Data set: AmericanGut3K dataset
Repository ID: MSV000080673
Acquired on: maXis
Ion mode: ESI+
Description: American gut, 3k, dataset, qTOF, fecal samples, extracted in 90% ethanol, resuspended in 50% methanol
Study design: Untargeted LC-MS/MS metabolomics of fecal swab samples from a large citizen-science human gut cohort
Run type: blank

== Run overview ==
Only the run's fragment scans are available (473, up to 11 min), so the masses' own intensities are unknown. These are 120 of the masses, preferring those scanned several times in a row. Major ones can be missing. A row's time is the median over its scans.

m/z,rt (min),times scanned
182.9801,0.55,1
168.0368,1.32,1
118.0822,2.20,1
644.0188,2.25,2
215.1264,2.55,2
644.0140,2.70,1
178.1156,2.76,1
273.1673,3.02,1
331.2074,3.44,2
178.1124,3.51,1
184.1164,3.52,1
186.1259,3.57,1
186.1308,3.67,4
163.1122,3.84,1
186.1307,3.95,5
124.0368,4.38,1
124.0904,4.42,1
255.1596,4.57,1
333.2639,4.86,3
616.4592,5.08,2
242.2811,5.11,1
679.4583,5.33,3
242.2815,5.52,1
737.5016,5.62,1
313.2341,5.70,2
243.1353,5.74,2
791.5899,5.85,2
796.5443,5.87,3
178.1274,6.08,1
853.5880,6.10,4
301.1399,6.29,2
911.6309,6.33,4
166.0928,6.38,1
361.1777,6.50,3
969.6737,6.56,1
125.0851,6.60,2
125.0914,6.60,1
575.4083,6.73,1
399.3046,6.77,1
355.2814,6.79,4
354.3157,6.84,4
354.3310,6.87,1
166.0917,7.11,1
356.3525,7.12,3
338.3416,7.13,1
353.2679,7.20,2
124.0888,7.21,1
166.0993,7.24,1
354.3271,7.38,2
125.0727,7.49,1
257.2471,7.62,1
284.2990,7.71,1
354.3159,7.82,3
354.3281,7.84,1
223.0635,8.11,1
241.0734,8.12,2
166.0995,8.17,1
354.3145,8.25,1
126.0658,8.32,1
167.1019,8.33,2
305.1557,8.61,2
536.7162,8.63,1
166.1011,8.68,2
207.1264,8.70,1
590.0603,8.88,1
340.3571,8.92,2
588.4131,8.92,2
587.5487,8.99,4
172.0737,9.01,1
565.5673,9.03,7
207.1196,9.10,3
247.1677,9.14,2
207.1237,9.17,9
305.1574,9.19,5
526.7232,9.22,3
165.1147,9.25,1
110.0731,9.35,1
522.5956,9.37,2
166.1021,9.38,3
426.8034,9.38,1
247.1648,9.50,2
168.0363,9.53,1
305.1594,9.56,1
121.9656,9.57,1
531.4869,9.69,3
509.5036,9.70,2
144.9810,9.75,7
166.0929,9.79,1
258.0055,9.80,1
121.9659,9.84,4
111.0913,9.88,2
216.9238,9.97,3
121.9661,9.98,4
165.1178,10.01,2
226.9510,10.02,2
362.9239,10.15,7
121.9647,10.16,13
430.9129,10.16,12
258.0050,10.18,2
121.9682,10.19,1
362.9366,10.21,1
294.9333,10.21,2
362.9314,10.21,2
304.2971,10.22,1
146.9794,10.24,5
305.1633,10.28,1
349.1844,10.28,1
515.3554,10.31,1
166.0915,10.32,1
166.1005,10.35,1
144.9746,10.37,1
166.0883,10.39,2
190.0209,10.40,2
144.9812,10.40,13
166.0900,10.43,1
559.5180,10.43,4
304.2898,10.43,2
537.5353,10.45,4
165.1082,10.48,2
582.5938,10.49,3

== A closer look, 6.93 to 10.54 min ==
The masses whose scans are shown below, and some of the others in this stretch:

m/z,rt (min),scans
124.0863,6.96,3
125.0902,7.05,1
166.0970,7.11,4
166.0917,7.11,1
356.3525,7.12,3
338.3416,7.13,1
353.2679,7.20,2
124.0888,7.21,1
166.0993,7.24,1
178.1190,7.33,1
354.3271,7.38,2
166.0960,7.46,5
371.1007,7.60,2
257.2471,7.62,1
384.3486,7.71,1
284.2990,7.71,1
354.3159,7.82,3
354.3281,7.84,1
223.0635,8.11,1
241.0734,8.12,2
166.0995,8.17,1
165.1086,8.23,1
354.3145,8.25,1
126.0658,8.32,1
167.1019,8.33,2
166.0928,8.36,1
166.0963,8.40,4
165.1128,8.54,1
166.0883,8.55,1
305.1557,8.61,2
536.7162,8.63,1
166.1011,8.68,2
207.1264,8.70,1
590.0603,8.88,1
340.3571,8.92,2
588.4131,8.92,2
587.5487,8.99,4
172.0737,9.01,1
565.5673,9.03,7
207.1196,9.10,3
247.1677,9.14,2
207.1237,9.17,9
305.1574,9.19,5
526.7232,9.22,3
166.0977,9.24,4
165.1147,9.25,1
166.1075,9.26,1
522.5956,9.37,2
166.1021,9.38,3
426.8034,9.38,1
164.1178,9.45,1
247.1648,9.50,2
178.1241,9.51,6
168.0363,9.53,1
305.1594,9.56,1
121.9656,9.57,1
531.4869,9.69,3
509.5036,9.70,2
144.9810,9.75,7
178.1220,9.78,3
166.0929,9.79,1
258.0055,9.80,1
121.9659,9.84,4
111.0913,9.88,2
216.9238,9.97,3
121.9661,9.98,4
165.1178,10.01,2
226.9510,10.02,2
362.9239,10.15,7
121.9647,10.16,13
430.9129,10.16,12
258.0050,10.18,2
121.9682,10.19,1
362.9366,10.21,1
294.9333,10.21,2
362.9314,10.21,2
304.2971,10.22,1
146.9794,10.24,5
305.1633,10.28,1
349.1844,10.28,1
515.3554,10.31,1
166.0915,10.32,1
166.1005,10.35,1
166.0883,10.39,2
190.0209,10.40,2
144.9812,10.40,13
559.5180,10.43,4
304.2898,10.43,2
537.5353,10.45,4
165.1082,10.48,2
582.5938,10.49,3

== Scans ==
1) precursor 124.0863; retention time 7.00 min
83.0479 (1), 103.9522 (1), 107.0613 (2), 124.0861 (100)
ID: The ion is C6H10N3+. This scan alone may not settle the call.

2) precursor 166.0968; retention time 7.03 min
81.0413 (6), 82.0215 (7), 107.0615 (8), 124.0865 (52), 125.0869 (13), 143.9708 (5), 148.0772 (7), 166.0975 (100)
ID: Tentative composition C8H12N3O+. (p = 0.52).
Annotated peaks: m/z 166.0975 C8H12N3O+ precursor | m/z 124.0865 C6H10N3+ loss of C2H2O

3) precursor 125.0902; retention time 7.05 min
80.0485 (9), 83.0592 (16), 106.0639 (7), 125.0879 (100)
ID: Ion C6H10N3+, likely [M+H]+ of C6H9N3; structure open. The selected precursor is its M+1 isotope peak. (p = 0.81)

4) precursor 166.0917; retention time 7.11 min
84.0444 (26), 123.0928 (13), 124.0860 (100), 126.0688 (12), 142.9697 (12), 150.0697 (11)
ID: No annotation.

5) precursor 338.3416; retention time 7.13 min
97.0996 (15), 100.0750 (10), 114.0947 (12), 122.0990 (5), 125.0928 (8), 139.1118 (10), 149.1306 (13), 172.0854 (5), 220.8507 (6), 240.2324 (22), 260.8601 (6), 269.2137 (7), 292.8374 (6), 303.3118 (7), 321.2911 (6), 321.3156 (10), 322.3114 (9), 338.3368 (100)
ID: Mass differences fit NH3 to 321.3156. Small ions: 139.1118 C9H15O+.

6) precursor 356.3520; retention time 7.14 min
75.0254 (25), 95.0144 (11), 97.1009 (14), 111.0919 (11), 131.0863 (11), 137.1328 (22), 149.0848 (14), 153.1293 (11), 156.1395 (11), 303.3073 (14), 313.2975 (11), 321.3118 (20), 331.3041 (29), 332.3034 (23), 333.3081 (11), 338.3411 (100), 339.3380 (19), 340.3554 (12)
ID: The ion is C22H46NO2+.

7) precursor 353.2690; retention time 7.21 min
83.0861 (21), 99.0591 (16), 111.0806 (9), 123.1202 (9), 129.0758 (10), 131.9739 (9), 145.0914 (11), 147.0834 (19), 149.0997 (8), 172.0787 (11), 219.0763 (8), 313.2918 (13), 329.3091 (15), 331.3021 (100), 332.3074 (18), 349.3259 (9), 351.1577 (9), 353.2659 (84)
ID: Small ions: 111.0806 C7H11O+, 83.0861 C6H11+.

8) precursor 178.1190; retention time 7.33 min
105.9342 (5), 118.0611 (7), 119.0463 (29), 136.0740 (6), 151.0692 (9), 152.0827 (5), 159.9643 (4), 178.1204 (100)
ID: Tentative composition C9H17NNaO+. This scan alone may not settle the call. (p = 0.64).
Annotated peaks: m/z 178.1204 C9H17NNaO+ precursor | m/z 136.0740 C6H11NNaO+ loss of C3H6 | m/z 119.0463 C6H8NaO+ loss of C3H9N

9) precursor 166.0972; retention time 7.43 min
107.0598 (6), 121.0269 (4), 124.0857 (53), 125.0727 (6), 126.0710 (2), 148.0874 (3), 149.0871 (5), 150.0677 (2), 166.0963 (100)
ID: Ion C8H12N3O+, likely [M+H]+ of C8H11N3O; structure open. (p = 0.96).
Annotated peaks: m/z 166.0963 C8H12N3O+ precursor | m/z 148.0874 C8H10N3+ loss of H2O | m/z 124.0857 C6H10N3+ loss of C2H2O | m/z 107.0598 C6H7N2+ loss of C2H5NO

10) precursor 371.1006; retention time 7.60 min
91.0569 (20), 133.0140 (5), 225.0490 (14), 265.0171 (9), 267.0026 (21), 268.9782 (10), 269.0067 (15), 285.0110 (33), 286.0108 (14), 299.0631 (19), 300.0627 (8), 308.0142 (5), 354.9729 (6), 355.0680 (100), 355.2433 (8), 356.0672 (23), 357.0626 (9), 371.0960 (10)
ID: Likely siloxane background ion. (p = 0.95)

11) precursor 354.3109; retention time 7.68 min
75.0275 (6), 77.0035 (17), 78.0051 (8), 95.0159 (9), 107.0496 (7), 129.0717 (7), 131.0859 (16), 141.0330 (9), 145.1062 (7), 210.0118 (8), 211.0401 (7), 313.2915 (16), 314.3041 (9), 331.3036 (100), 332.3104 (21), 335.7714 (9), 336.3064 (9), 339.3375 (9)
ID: Small ions: 131.0859 C10H11+, 107.0496 C7H7O+.

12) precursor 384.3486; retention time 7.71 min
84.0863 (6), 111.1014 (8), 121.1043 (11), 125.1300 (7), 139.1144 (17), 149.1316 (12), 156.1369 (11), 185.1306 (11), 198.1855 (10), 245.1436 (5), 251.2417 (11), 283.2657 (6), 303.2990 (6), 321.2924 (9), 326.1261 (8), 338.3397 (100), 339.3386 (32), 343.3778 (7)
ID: Tentative composition C23H46NO3+. (p = 0.68).
Annotated peaks: m/z 338.3397 C22H44NO+ loss of CH2O2 | m/z 198.1855 C12H24NO+ | m/z 149.1316 C11H17+

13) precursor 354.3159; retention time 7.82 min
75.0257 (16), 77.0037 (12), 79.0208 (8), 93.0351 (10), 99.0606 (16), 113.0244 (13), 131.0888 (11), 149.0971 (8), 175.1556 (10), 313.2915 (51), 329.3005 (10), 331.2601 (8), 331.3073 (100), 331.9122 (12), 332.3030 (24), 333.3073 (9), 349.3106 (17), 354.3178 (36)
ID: Unassigned.

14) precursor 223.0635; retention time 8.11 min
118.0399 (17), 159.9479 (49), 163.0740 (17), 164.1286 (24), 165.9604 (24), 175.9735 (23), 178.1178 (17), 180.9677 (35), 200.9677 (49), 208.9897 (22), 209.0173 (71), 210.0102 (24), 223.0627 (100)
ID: Tentative composition C9H19S3+. This scan alone may not settle the call. Some main peaks are unassigned, so the spectrum may be mixed.

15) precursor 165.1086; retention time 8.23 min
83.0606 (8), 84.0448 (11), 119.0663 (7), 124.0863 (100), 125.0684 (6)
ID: No confident match or formula.

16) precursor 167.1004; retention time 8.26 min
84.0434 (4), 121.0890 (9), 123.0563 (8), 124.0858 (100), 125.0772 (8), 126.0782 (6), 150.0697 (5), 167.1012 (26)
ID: Tentative composition C8H12N3O+. The selected precursor is its M+1 isotope peak. (p = 0.59)

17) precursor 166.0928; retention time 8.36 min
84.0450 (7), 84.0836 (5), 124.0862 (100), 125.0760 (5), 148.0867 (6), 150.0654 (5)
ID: Unassigned.

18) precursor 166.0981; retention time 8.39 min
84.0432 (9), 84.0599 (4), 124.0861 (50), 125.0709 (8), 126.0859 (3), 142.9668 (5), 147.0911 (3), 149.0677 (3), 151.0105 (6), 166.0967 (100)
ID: Ion C8H12N3O+, likely [M+H]+ of C8H11N3O; structure open. (p = 0.96).
Possible structures for C8H11N3O [M+H]+ (probability): CC(=O)Nc1cnc(C)nc1C (in silico) (0.07) | N-(2,5-dimethylpyrimidin-4-yl)acetamide, CC(=O)Nc1nc(C)ncc1C (in silico) (0.07) | N-(4,6-dimethylpyrimidin-2-yl)acetamide, CC(=O)Nc1nc(C)cc(C)n1 (0.06) | 1-(4,6-dimethyl-1,3,5-triazin-2-yl)propan-2-one, CC(=O)Cc1nc(C)nc(C)n1 (0.06) | N-(2,6-dimethylpyrimidin-4-yl)acetamide, CC(=O)Nc1cc(C)nc(C)n1 (in silico) (0.03) | other (0.71)
Annotated peaks: m/z 166.0967 C8H12N3O+ precursor | m/z 125.0709 C6H9N2O+ loss of C2H3N | m/z 124.0861 C6H10N3+ loss of C2H2O | m/z 84.0432 C4H6NO+ loss of C4H6N2

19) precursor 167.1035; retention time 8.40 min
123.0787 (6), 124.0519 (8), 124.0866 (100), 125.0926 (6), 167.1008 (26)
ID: Ion C6H11N6+, likely [M+H]+ of C6H10N6; structure open.

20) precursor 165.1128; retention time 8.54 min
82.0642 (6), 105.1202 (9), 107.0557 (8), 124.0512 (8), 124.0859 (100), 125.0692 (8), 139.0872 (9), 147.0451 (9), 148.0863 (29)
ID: Mass differences fit NH3 to 148.0863. Formula candidates: C8H13N4+, score 0.97. Under C8H13N4+: assigned product ions: 148.0863 C8H10N3+, 124.0859 C6H10N3+, 82.0642 C5H8N+.

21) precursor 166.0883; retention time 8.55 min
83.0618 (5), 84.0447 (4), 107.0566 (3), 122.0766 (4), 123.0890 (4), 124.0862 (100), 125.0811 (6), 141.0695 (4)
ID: Not annotated.

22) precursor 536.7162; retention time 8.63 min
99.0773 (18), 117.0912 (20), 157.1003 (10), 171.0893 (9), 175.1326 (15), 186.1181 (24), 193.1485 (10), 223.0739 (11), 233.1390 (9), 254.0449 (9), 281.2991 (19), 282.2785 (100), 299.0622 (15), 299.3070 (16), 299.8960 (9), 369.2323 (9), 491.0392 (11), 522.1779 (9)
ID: Small ions: 157.1003 C12H13+, 117.0912 C6H13O2+.

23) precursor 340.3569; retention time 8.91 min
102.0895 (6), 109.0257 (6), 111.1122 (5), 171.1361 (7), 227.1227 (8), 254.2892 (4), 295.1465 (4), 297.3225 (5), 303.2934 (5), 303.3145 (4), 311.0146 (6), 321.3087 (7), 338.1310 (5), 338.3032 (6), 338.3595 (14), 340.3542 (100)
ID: Tentative composition C22H46NO+. This scan alone may not settle the call.

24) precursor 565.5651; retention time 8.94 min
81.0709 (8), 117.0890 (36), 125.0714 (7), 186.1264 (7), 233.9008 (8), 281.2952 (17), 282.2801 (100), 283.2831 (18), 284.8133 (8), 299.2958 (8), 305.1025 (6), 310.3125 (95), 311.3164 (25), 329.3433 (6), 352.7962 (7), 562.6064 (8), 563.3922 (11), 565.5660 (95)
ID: Tentative composition C36H73N2O2+. This scan alone may not settle the call.

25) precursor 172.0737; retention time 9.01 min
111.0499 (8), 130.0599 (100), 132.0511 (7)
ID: Tentative composition C9H11NNaO+. This scan alone may not settle the call. Some main peaks are unassigned, so the spectrum may be mixed.

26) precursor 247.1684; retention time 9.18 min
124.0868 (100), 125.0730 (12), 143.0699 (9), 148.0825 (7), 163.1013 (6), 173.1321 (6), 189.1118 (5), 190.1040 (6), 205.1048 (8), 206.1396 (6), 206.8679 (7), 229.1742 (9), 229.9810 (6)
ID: Tentative composition C16H23O2+. This scan alone may not settle the call.

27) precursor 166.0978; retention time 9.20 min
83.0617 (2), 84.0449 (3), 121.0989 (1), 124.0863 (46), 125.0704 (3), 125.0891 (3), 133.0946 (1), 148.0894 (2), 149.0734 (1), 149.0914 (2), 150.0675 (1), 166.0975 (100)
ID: Ion C8H12N3O+, likely [M+H]+ of C8H11N3O; structure open. This scan alone may not settle the call. (p = 0.72).
Possible structures for C8H11N3O [M+H]+ (probability): CC(=O)Nc1cnc(C)nc1C (in silico) (0.05) | N-(2,5-dimethylpyrimidin-4-yl)acetamide, CC(=O)Nc1nc(C)ncc1C (in silico) (0.05) | N-(4,6-dimethylpyrimidin-2-yl)acetamide, CC(=O)Nc1nc(C)cc(C)n1 (0.04) | 1-(4,6-dimethyl-1,3,5-triazin-2-yl)propan-2-one, CC(=O)Cc1nc(C)nc(C)n1 (0.04) | other (0.82)
Annotated peaks: m/z 166.0975 C8H12N3O+ precursor | m/z 125.0704 C6H9N2O+ loss of C2H3N | m/z 124.0863 C6H10N3+ loss of C2H2O | m/z 84.0449 C4H6NO+ loss of C4H6N2

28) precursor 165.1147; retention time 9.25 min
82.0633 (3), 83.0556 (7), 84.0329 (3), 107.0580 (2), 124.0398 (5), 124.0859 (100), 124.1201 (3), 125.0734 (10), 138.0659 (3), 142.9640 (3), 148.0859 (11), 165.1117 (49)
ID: Unknown.

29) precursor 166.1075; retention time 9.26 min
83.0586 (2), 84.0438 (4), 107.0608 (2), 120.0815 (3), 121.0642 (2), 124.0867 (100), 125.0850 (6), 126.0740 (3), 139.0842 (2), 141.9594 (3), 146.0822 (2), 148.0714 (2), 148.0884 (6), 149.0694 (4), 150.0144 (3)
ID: Tentative composition C7H12N5+. The call may need more than this one scan. (p = 0.67).
Possible structures for C7H11N5 [M+H]+ (probability): 2-(4,6-dimethylpyrimidin-2-yl)guanidine, Cc1cc(C)nc(N=C(N)N)n1 (0.13) | 2-(2,6-dimethylpyrimidin-4-yl)guanidine, Cc1cc(N=C(N)N)nc(C)n1 (0.05) | other (0.82)
Annotated peaks: m/z 124.0867 C6H10N3+ loss of CH2N2

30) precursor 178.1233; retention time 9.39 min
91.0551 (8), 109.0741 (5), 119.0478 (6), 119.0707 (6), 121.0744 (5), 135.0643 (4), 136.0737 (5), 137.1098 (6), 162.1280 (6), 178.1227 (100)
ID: The ion is C11H16NO+. This scan alone may not settle the call.

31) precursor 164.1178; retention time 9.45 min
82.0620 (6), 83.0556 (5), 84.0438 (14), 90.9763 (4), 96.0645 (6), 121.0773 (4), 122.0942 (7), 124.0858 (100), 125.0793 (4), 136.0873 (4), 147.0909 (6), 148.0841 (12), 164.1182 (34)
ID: Tentative composition C9H14N3+. This scan alone may not settle the call. (p = 0.76).
Annotated peaks: m/z 164.1182 C9H14N3+ precursor | m/z 147.0909 C9H11N2+ loss of NH3 | m/z 124.0858 C6H10N3+ loss of C3H4

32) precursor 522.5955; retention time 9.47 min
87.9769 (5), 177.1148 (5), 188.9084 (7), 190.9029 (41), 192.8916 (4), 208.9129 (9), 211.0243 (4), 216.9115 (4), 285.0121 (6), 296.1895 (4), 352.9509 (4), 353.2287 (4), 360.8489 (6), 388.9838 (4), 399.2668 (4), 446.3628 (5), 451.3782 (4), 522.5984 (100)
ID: Tentative composition C36H76N+. This scan alone may not settle the call.

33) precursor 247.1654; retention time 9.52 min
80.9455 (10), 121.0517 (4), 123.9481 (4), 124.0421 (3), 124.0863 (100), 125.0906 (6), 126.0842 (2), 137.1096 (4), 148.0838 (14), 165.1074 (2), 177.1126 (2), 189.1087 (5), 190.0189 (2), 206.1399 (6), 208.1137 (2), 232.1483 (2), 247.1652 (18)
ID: The ion is C12H19N6+. This scan alone may not settle the call. (p = 0.96).
Annotated peaks: m/z 247.1652 C12H19N6+ precursor | m/z 206.1399 C10H16N5+ loss of C2H3N | m/z 124.0863 C6H10N3+

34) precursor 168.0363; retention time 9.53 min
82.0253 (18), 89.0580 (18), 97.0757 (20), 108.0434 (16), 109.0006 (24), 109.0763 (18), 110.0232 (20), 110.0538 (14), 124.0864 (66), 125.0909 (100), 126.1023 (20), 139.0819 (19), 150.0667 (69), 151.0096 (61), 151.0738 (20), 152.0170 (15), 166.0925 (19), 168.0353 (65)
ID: Mass differences fit NH3 to 151.0096.

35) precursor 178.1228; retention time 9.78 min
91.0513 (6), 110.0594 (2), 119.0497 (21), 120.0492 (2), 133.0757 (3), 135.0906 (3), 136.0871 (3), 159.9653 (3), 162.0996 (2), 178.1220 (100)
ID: The ion is C11H16NO+. (p = 0.98).
Annotated peaks: m/z 178.1220 C11H16NO+ precursor | m/z 136.0871 C9H12O+• | m/z 119.0497 C8H7O+ loss of C3H9N | m/z 110.0594 C6H8NO+ loss of C5H8

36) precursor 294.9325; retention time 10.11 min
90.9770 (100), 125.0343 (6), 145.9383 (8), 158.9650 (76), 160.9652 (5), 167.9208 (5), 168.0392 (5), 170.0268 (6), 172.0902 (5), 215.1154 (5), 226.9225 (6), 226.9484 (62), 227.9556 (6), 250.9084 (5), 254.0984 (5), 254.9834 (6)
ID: Likely inorganic or metal-containing ion. (p = 0.80)

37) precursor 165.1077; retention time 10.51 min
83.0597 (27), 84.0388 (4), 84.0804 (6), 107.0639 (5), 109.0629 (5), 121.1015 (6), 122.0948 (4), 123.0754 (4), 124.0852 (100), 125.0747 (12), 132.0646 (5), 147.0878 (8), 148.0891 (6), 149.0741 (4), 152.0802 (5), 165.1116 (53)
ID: No annotation.

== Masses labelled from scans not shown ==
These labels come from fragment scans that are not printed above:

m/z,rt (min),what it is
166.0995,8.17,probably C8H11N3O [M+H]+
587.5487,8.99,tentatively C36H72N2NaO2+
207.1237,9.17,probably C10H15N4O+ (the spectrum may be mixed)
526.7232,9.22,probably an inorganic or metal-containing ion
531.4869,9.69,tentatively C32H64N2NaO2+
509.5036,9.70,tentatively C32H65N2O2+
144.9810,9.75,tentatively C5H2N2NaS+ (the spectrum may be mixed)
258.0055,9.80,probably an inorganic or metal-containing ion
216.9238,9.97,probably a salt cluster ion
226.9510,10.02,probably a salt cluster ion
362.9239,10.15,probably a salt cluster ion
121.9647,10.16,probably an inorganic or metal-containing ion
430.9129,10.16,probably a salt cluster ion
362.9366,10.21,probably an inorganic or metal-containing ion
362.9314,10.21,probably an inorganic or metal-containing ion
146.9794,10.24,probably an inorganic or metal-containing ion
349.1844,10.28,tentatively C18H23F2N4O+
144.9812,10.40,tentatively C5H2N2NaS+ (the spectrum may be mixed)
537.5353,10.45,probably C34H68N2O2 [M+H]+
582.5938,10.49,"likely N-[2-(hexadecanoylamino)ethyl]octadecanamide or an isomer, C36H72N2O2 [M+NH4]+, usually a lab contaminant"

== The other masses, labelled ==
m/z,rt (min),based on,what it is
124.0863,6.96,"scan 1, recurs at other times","probably C6H10N3+ (perhaps background, or a peak's tail)"
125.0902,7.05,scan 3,perhaps an isotope peak of C6H10N3+
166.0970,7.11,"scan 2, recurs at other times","tentatively C8H12N3O+ (perhaps background, or a peak's tail)"
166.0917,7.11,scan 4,unknown
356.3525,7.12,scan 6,probably C22H46NO2+
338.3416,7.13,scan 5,unknown
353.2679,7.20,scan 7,unknown
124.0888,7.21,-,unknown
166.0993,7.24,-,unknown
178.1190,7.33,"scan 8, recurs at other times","tentatively C9H17NNaO+ (perhaps background, or a peak's tail)"
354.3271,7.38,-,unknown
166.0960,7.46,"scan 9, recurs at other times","probably C8H11N3O [M+H]+ (perhaps background, or a peak's tail)"
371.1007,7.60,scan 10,probably a siloxane background ion
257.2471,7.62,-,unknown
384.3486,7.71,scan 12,tentatively C23H46NO3+
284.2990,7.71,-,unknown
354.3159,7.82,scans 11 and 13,unknown
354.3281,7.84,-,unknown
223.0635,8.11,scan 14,tentatively C9H19S3+ (the spectrum may be mixed)
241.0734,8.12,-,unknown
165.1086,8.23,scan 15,unknown
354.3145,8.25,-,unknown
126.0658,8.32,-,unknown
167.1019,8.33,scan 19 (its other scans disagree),probably C6H10N6 [M+H]+
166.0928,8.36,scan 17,unknown
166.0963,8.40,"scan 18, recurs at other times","probably C8H11N3O [M+H]+ (perhaps background, or a peak's tail)"
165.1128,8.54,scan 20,unknown
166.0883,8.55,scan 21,unknown
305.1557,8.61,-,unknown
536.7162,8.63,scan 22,unknown
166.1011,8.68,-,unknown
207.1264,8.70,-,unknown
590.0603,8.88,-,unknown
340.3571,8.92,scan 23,tentatively C22H46NO+
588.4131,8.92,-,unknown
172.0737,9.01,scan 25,tentatively C9H11NNaO+ (the spectrum may be mixed)
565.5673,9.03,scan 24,tentatively C36H73N2O2+
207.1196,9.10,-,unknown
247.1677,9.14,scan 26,tentatively C16H23O2+
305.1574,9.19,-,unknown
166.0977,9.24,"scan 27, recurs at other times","probably C8H11N3O [M+H]+ (perhaps background, or a peak's tail)"
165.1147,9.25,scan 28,unknown
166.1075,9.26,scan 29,tentatively C7H12N5+
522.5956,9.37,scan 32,tentatively C36H76N+
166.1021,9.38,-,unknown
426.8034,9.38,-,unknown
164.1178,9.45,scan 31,tentatively C9H14N3+
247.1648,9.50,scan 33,probably C12H19N6+
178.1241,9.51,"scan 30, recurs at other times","probably C11H16NO+ (perhaps background, or a peak's tail)"
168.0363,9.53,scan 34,unknown
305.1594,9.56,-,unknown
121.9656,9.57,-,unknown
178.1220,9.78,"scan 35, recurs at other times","C11H16NO+ (perhaps background, or a peak's tail)"
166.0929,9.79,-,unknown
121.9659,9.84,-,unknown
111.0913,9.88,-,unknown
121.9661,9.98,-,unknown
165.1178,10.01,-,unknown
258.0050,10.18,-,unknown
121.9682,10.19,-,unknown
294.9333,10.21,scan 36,probably an inorganic or metal-containing ion
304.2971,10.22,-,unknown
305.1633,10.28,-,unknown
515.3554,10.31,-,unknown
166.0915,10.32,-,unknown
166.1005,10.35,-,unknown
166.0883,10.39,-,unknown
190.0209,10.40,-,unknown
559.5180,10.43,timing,probably [M+Na]+ of the molecule that gives 537.5353 (C34H68N2O2)
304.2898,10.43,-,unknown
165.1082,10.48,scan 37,unknown

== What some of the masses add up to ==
- At 10.45 min, 2 masses probably come from one molecule, C34H68N2O2: 537.5353 [M+H]+ and 559.5180 [M+Na]+.